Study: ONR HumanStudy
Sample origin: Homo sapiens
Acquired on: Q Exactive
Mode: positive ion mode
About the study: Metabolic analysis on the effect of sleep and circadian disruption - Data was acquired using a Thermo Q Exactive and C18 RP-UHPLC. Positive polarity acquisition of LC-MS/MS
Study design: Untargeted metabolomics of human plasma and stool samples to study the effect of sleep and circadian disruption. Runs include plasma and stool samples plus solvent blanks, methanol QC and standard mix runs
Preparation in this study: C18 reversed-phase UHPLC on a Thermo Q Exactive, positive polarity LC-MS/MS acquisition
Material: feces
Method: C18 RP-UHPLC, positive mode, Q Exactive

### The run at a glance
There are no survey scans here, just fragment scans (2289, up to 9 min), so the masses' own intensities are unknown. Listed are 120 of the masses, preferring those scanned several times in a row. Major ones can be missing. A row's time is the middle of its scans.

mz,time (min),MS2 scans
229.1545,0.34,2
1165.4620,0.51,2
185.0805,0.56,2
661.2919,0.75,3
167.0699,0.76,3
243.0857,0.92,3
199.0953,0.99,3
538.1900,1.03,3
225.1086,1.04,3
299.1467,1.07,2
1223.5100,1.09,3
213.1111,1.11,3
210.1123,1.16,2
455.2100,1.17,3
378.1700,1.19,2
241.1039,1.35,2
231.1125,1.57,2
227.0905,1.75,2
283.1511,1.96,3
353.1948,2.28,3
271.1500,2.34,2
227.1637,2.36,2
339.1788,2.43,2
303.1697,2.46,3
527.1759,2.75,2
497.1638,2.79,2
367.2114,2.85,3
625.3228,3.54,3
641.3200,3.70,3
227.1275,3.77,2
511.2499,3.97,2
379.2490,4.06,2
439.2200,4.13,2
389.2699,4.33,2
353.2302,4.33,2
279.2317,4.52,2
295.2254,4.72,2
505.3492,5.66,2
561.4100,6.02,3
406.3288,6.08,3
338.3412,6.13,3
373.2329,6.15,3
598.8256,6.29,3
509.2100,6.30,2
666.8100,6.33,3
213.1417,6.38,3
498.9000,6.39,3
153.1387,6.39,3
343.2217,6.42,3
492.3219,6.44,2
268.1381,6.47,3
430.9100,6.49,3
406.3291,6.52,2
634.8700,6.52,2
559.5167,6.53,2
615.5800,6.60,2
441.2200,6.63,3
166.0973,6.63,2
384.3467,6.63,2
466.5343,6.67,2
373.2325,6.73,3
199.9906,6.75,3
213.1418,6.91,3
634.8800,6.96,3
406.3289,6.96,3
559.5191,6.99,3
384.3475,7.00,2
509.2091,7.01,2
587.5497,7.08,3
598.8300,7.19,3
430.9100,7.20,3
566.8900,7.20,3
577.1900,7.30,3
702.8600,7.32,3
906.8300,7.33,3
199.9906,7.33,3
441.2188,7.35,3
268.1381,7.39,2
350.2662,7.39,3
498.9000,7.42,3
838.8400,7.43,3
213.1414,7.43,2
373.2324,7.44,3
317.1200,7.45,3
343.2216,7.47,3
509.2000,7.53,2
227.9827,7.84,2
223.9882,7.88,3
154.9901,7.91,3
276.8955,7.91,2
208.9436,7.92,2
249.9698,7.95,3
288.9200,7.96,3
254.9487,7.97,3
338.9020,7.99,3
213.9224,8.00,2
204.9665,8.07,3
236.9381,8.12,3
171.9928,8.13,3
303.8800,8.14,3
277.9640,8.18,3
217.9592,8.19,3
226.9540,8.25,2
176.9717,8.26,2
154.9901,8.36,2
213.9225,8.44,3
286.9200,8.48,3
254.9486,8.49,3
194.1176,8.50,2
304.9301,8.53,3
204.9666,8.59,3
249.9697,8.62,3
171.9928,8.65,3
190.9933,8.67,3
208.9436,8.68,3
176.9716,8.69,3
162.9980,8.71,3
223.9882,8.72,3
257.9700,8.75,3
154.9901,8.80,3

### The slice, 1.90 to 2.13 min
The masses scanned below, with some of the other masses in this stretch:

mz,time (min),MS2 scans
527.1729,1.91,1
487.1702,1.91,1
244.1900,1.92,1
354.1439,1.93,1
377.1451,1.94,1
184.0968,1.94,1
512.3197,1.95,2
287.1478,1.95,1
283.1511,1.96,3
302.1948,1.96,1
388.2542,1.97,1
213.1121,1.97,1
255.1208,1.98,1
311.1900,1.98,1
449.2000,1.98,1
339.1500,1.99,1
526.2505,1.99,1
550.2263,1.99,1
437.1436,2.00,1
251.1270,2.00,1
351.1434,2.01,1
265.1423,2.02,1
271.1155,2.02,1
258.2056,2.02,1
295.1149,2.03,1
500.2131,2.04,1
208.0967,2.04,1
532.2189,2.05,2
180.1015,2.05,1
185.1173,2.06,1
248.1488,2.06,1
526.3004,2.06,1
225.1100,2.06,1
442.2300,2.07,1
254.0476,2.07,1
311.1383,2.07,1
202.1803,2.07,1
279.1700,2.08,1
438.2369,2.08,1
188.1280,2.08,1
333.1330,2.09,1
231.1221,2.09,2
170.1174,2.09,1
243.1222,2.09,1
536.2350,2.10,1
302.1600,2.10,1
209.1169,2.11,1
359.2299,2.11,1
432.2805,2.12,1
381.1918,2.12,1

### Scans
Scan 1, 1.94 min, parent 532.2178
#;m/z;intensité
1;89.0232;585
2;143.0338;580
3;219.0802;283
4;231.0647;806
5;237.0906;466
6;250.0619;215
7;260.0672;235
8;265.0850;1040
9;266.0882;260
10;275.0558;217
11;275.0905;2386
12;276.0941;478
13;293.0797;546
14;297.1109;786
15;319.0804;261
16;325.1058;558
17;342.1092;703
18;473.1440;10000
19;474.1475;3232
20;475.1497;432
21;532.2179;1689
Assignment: Losses from the precursor: C3H9N to 473.1440. Low-mass fragments fit 89.0232 C3H5O3+.

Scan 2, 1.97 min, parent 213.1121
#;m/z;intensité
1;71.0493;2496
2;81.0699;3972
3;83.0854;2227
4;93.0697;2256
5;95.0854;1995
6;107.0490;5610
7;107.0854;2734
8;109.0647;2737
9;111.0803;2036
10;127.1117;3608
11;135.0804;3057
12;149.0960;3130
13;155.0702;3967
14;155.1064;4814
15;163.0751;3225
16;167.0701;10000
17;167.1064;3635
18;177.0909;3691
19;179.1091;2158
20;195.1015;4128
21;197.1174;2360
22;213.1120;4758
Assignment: Precursor ion composition C11H17O4+; no structure assigned.
Peak formulas, by exact mass:
- 213.1120 C11H17O4+ (precursor)
- 195.1015 C11H15O3+ (H2O lost)
- 177.0909 C11H13O2+ (2 H2O lost)
- 167.1064 C10H15O2+ (CH2O2 lost)
- 167.0701 C9H11O3+ (C2H6O lost)
- 163.0751 C10H11O2+
- 155.1064 C9H15O2+ (C2H2O2 lost)
- 155.0702 C8H11O3+ (C3H6O lost)
- 149.0960 C10H13O+ (CH2O2 + H2O lost)
- 135.0804 C9H11O+ (C2H6O3 lost)
- 127.1117 C8H15O+ (C3H2O3 lost)
- 111.0803 C7H11O+
- 109.0647 C7H9O+
- 107.0854 C8H11+
- 107.0490 C7H7O+
- 95.0854 C7H11+
- 93.0697 C7H9+
- 83.0854 C6H11+
- 81.0699 C6H9+
- 71.0493 C4H7O+

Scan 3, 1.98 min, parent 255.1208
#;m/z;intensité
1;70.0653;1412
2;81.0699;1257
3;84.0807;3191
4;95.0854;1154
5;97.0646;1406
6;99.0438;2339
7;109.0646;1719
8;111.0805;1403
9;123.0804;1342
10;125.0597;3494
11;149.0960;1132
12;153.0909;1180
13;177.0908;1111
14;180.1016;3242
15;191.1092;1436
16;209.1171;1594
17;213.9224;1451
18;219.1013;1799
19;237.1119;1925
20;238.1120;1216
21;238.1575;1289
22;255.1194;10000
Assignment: Low-mass fragments fit 95.0854 C7H11+, 84.0807 C5H10N+, 81.0699 C6H9+, 70.0653 C4H8N+.

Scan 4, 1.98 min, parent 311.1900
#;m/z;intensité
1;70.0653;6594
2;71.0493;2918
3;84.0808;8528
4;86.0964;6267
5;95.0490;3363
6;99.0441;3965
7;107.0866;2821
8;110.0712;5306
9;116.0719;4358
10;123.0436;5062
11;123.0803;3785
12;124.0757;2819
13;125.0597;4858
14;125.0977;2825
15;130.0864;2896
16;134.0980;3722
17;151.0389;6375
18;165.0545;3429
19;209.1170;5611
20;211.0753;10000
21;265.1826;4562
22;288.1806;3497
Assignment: Low-mass fragments fit 86.0964 C5H12N+, 84.0808 C5H10N+, 70.0653 C4H8N+.

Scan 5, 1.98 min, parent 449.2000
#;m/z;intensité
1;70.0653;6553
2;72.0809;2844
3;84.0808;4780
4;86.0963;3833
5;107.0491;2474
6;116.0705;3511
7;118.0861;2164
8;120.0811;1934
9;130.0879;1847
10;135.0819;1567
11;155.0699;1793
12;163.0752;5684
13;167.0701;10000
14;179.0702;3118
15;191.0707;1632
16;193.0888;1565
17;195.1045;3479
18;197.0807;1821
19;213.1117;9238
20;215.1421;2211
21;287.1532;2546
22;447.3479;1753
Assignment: Low-mass fragments fit 120.0811 C8H10N+, 118.0861 C5H12NO2+, 116.0705 C5H10NO2+, 86.0963 C5H12N+, 84.0808 C5H10N+, 72.0809 C4H10N+, 70.0653 C4H8N+.

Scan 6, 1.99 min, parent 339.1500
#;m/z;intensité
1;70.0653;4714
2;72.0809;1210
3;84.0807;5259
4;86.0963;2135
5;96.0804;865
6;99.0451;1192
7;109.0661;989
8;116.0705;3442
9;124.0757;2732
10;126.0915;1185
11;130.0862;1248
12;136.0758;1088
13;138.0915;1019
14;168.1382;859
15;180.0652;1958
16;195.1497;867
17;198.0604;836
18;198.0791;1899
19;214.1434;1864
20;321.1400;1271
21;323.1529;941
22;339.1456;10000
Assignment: Losses from the precursor: H2O to 321.1400. Low-mass fragments fit 116.0705 C5H10NO2+, 99.0451 C5H7O2+, 96.0804 C6H10N+, 86.0963 C5H12N+, 84.0807 C5H10N+, 72.0809 C4H10N+, 70.0653 C4H8N+.

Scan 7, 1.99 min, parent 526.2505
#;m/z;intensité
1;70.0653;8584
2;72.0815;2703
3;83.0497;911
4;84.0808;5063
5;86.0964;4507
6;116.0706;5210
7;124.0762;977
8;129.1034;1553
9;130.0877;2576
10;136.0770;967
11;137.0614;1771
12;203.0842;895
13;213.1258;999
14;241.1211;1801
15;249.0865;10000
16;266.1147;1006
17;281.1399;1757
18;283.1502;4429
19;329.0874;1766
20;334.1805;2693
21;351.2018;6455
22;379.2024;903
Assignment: Low-mass fragments fit 124.0762 C7H10NO+, 116.0706 C5H10NO2+, 86.0964 C5H12N+, 84.0808 C5H10N+, 83.0497 C5H7O+, 72.0815 C4H10N+, 70.0653 C4H8N+.

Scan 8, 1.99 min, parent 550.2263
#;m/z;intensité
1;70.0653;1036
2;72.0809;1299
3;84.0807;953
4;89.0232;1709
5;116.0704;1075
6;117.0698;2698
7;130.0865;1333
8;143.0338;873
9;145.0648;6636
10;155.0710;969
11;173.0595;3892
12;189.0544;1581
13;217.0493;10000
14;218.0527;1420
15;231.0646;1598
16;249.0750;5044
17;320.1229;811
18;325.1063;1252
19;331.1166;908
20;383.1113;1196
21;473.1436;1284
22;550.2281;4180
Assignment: Low-mass fragments fit 155.0710 C8H11O3+, 130.0865 C6H12NO2+, 117.0698 C9H9+, 116.0704 C5H10NO2+, 89.0232 C3H5O3+, 84.0807 C5H10N+, 72.0809 C4H10N+, 70.0653 C4H8N+.

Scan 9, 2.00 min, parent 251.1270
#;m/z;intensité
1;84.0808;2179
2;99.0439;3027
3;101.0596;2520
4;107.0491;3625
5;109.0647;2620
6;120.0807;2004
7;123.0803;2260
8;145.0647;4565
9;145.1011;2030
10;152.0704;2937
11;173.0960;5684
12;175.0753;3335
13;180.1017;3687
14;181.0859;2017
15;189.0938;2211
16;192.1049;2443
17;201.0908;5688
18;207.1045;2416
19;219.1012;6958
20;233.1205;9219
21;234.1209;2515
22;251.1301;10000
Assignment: Losses from the precursor: CH4O to 219.1012. Low-mass fragments fit 145.1011 C11H13+, 120.0807 C8H10N+, 84.0808 C5H10N+.

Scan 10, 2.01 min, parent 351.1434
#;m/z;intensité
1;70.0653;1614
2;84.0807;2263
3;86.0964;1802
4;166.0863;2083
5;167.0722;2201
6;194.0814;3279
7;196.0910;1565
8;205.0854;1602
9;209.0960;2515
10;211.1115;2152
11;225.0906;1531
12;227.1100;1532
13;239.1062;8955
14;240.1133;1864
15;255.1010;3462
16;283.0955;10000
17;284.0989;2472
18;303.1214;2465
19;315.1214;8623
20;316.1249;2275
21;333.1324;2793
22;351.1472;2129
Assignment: Losses from the precursor: H2O to 333.1324, 2 H2O to 315.1214, C6H10O4 to 205.0854. Low-mass fragments fit 86.0964 C5H12N+, 84.0807 C5H10N+, 70.0653 C4H8N+.

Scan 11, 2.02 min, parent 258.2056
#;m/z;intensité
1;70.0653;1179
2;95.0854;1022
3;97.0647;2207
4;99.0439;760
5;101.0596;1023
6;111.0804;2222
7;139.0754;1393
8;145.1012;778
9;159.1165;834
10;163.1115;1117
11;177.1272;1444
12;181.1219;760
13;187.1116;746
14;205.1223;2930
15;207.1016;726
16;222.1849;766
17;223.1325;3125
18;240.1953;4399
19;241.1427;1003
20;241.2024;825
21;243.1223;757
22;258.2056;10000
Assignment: C14H28NO3+; most likely C14H27NO3 as [M+H]+. No structure assigned. (p = 0.88).
Peak formulas, by exact mass:
- 258.2056 C14H28NO3+ (precursor)
- 240.1953 C14H26NO2+ (H2O lost)
- 222.1849 C14H24NO+ (2 H2O lost)
- 181.1219 C11H17O2+
- 177.1272 C12H17O+
- 163.1115 C11H15O+
- 159.1165 C12H15+
- 145.1012 C11H13+
- 139.0754 C8H11O2+
- 111.0804 C7H11O+
- 101.0596 C5H9O2+
- 99.0439 C5H7O2+
- 97.0647 C6H9O+
- 95.0854 C7H11+
- 70.0653 C4H8N+
Ranked candidates for C14H27NO3 [M+H]+:
- CC1NC(CCCCCCCC(=O)O)CCC1O: 0.12
- not listed: 0.88

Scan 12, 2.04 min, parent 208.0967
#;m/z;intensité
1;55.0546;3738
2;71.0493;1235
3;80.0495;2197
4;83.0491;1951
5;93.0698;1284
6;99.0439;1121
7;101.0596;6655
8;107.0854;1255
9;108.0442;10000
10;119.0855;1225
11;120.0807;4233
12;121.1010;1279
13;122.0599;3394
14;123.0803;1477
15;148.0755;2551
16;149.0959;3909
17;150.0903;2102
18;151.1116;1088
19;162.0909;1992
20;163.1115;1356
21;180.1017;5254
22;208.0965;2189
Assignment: Ion formula C11H14NO3+; adduct and structure open. (p = 0.93).
Peak formulas, by exact mass:
- 208.0965 C11H14NO3+ (precursor)
- 180.1017 C10H14NO2+ (CO lost)
- 162.0909 C10H12NO+ (CH2O2 lost)
- 150.0903 C9H12NO+ (C2H2O2 lost)
- 149.0959 C10H13O+ (CHNO2 lost)
- 148.0755 C9H10NO+ (C2H4O2 lost)
- 122.0599 C7H8NO+ (C4H6O2 lost)
- 121.1010 C9H13+ (C2HNO3 lost)
- 120.0807 C8H10N+ (C3H4O3 lost)
- 119.0855 C9H11+ (C2H3NO3 lost)
- 108.0442 C6H6NO+
- 107.0854 C8H11+
- 101.0596 C5H9O2+
- 99.0439 C5H7O2+
- 93.0698 C7H9+
- 83.0491 C5H7O+
- 80.0495 C5H6N+
- 71.0493 C4H7O+
- 55.0546 C4H7+

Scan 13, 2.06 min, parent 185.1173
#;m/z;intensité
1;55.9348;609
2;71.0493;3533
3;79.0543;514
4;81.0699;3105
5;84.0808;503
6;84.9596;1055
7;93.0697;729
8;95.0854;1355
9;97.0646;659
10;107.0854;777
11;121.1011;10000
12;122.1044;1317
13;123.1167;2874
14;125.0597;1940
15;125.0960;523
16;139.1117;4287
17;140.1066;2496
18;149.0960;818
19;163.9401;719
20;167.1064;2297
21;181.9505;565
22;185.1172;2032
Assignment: Ion formula C10H17O3+; adduct and structure open. (p = 1.00).
Peak formulas, by exact mass:
- 185.1172 C10H17O3+ (precursor)
- 167.1064 C10H15O2+ (H2O lost)
- 149.0960 C10H13O+ (2 H2O lost)
- 139.1117 C9H15O+ (CH2O2 lost)
- 125.0597 C7H9O2+ (C3H8O lost)
- 123.1167 C9H15+ (CH2O3 lost)
- 121.1011 C9H13+ (CH2O2 + H2O lost)
- 107.0854 C8H11+ (C2H6O3 lost)
- 97.0646 C6H9O+ (C4H8O2 lost)
- 95.0854 C7H11+ (C3H6O3 lost)
- 93.0697 C7H9+ (C3H8O3 lost)
- 81.0699 C6H9+
- 79.0543 C6H7+
- 71.0493 C4H7O+

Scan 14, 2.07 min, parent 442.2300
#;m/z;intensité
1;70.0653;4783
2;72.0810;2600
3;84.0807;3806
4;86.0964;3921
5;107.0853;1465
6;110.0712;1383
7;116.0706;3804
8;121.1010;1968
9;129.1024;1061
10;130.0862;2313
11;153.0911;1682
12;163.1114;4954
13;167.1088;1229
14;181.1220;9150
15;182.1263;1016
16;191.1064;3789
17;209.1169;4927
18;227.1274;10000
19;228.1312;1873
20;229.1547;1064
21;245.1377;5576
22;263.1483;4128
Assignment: Ion formula C18H36NO11+; adduct and structure open. (p = 0.99).
Peak formulas, by exact mass:
- 263.1483 C12H23O6+
- 245.1377 C12H21O5+
- 227.1274 C12H19O4+
- 209.1169 C12H17O3+
- 191.1064 C12H15O2+
- 181.1220 C11H17O2+
- 163.1114 C11H15O+
- 153.0911 C9H13O2+
- 121.1010 C9H13+
- 107.0853 C8H11+

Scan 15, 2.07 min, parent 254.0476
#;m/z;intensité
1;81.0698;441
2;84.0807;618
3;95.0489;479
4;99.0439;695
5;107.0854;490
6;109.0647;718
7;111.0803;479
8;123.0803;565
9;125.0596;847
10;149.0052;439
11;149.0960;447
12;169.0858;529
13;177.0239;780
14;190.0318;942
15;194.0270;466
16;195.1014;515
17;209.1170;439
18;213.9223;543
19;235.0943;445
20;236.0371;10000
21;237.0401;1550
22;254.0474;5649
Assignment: Ion formula probably C11H12NO4S+. (p = 0.59).
Peak formulas, by exact mass:
- 254.0474 C11H12NO4S+ (precursor)
- 236.0371 C11H10NO3S+ (H2O lost)
- 194.0270 C9H8NO2S+ (C2H4O2 lost)
- 190.0318 C10H8NOS+ (CH2O2 + H2O lost)
- 149.0052 C8H5OS+
- 125.0596 C7H9O2+
- 109.0647 C7H9O+
- 107.0854 C8H11+
- 99.0439 C5H7O2+
- 95.0489 C6H7O+
- 81.0698 C6H9+

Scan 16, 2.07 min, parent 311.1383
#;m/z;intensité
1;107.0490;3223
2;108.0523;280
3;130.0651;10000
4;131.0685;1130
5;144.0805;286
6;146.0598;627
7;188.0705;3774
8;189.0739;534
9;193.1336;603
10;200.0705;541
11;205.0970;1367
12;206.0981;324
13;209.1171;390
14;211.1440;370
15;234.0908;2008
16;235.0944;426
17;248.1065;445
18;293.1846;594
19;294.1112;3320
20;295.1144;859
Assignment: Tentatively O=C(O)C(Cc1c[nH]c2ccccc12)NCc1ccc(O)cc1 or a related isomer (C18H18N2O3, [M+H]+). (p = 0.52).
Peak formulas, by exact mass:
- 294.1112 C18H16NO3+ (NH3 lost)
- 248.1065 C17H14NO+ (CH5NO2 lost)
- 234.0908 C16H12NO+ (C2H7NO2 lost)
- 205.0970 C11H13N2O2+
- 200.0705 C12H10NO2+
- 188.0705 C11H10NO2+
- 146.0598 C9H8NO+
- 130.0651 C9H8N+
- 107.0490 C7H7O+
Ranked candidates for C18H18N2O3 [M+H]+:
- O=C(O)C(Cc1c[nH]c2ccccc12)NCc1ccc(O)cc1: 0.31
- not listed: 0.69

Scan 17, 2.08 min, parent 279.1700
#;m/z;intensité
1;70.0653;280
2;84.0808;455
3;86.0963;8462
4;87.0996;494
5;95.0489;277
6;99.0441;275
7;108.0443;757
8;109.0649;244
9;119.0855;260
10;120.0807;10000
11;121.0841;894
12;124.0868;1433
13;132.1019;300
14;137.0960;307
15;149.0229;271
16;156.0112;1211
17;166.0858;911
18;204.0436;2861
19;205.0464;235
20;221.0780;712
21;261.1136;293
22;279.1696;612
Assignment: C15H22N2O3, [M+H]+: H-Leu-Phe-OH or an isomer (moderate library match). c1ccccc1CC(NC(=O)C(N)CC(C)C)C(=O)O Alternative with the same formula: H-Phe-Leu-OH (CC(C)CC(NC(=O)C(N)Cc1ccccc1)C(=O)O).
Peak formulas, by exact mass:
- 279.1696 C15H23N2O3+ (precursor)
- 166.0858 C9H12NO2+
- 149.0229 C8H5O3+
- 132.1019 C6H14NO2+
- 120.0807 C8H10N+
- 86.0963 C5H12N+
- 84.0808 C5H10N+
- 70.0653 C4H8N+

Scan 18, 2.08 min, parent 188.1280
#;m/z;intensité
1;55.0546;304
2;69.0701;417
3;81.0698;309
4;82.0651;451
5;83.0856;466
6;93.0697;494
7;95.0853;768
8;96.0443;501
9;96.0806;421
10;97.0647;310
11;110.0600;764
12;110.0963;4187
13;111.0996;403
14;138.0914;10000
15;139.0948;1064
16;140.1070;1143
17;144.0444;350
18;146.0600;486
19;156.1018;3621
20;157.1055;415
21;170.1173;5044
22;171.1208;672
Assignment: C9H18NO3+; most likely C9H17NO3 as [M+H]+. No structure assigned. (p = 0.99).
Peak formulas, by exact mass:
- 170.1173 C9H16NO2+ (H2O lost)
- 156.1018 C8H14NO2+ (CH4O lost)
- 140.1070 C8H14NO+ (CH4O2 lost)
- 138.0914 C8H12NO+
- 110.0963 C7H12N+ (C2H6O3 lost)
- 110.0600 C6H8NO+
- 96.0806 C6H10N+ (C3H8O3 lost)
- 96.0443 C5H6NO+
- 95.0853 C7H11+ (C2H7NO3 lost)
- 93.0697 C7H9+
- 83.0856 C6H11+
- 82.0651 C5H8N+
- 69.0701 C5H9+

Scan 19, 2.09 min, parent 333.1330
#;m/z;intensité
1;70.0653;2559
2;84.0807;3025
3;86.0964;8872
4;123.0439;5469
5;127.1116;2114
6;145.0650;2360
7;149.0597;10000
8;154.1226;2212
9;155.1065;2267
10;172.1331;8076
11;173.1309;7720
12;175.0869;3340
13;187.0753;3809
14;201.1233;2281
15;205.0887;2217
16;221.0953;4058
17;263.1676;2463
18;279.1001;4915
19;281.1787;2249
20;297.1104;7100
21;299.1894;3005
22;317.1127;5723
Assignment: Losses from the precursor: 3 H2O to 279.1001, C6H10O4 to 187.0753. Low-mass fragments fit 86.0964 C5H12N+, 84.0807 C5H10N+, 70.0653 C4H8N+.

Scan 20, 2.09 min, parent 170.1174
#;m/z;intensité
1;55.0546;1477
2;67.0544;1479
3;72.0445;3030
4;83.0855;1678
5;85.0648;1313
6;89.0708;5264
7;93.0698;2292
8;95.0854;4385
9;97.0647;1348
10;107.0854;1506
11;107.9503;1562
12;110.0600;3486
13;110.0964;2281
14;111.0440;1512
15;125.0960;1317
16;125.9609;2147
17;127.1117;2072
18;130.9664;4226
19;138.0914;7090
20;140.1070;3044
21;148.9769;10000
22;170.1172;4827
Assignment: Elutes with scan 18, and the two masses fit one molecule, C9H17NO3, as [M+H]+ there and [M+H-H2O]+ here. So this ion is probably C9H16NO2+.
Peak formulas, by exact mass:
- 170.1172 C9H16NO2+ (precursor)
- 140.1070 C8H14NO+ (CH2O lost)
- 138.0914 C8H12NO+ (CH4O lost)
- 127.1117 C8H15O+ (HNCO lost)
- 111.0440 C6H7O2+ (C3H9N lost)
- 110.0964 C7H12N+ (C2H4O2 lost)
- 110.0600 C6H8NO+ (C3H8O lost)
- 107.0854 C8H11+ (CH5NO2 lost)
- 97.0647 C6H9O+ (C3H7NO lost)
- 95.0854 C7H11+ (C2H5NO2 lost)
- 93.0698 C7H9+ (C2H7NO2 lost)
- 85.0648 C5H9O+ (C4H7NO lost)
- 83.0855 C6H11+ (C3H5NO2 lost)
- 72.0445 C3H6NO+ (C6H10O lost)
- 67.0544 C5H7+
- 55.0546 C4H7+

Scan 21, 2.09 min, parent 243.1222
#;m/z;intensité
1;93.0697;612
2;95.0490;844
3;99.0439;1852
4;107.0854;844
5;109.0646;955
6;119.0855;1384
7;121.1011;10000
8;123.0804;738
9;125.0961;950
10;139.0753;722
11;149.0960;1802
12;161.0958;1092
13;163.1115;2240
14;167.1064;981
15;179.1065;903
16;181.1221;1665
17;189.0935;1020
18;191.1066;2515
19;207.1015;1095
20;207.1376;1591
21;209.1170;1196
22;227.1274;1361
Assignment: Ion formula C12H19O5+; adduct and structure open. (p = 0.99).
Peak formulas, by exact mass:
- 207.1015 C12H15O3+ (2 H2O lost)
- 181.1221 C11H17O2+ (CH2O3 lost)
- 179.1065 C11H15O2+ (CH2O2 + H2O lost)
- 167.1064 C10H15O2+ (C2H4O3 lost)
- 163.1115 C11H15O+ (CH4O4 lost)
- 161.0958 C11H13O+
- 149.0960 C10H13O+ (C2H6O4 lost)
- 139.0753 C8H11O2+
- 121.1011 C9H13+
- 119.0855 C9H11+
- 109.0646 C7H9O+
- 107.0854 C8H11+
- 99.0439 C5H7O2+
- 95.0490 C6H7O+
- 93.0697 C7H9+

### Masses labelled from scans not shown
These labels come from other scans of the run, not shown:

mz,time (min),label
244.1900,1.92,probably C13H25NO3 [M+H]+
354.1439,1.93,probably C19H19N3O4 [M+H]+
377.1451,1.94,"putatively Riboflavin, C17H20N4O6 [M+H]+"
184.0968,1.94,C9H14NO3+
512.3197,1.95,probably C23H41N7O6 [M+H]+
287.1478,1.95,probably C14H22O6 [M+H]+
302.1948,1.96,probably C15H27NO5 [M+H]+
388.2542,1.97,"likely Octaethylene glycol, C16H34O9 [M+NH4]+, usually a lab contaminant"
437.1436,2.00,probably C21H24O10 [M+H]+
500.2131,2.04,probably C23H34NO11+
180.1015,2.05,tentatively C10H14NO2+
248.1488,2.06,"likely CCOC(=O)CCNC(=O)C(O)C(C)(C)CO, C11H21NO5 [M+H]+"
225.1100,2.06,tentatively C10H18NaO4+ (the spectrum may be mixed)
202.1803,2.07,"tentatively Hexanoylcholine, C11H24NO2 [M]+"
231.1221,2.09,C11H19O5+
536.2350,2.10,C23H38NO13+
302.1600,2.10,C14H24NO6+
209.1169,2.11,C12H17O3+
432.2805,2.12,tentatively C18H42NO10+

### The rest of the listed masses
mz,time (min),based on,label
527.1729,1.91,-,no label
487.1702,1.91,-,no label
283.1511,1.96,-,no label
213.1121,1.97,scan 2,C11H17O4+
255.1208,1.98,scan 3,no label
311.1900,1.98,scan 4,no label
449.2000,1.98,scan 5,no label
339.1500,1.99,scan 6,no label
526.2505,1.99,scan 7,no label
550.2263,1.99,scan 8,no label
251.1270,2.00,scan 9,no label
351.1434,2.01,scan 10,no label
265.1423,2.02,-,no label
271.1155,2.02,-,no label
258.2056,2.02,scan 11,probably C14H27NO3 [M+H]+
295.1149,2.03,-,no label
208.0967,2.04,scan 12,C11H14NO3+
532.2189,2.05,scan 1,no label
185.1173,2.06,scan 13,C10H17O3+
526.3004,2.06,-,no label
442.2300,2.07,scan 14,C18H36NO11+
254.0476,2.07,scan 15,tentatively C11H12NO4S+
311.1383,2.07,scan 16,"tentatively O=C(O)C(Cc1c[nH]c2ccccc12)NCc1ccc(O)cc1 or an isomer, C18H18N2O3 [M+H]+"
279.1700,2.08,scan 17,"tentatively H-Leu-Phe-OH or an isomer, C15H22N2O3 [M+H]+"
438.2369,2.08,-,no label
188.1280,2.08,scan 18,probably C9H17NO3 [M+H]+
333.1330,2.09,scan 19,no label
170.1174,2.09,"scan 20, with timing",probably [M+H-H2O]+ of the molecule that gives 188.1280 (C9H17NO3)
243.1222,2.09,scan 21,C12H19O5+
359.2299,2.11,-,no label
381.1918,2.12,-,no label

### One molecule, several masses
- At 2.08 min, 2 masses probably come from one molecule, C9H17NO3: 188.1280 [M+H]+ and 170.1174 [M+H-H2O]+.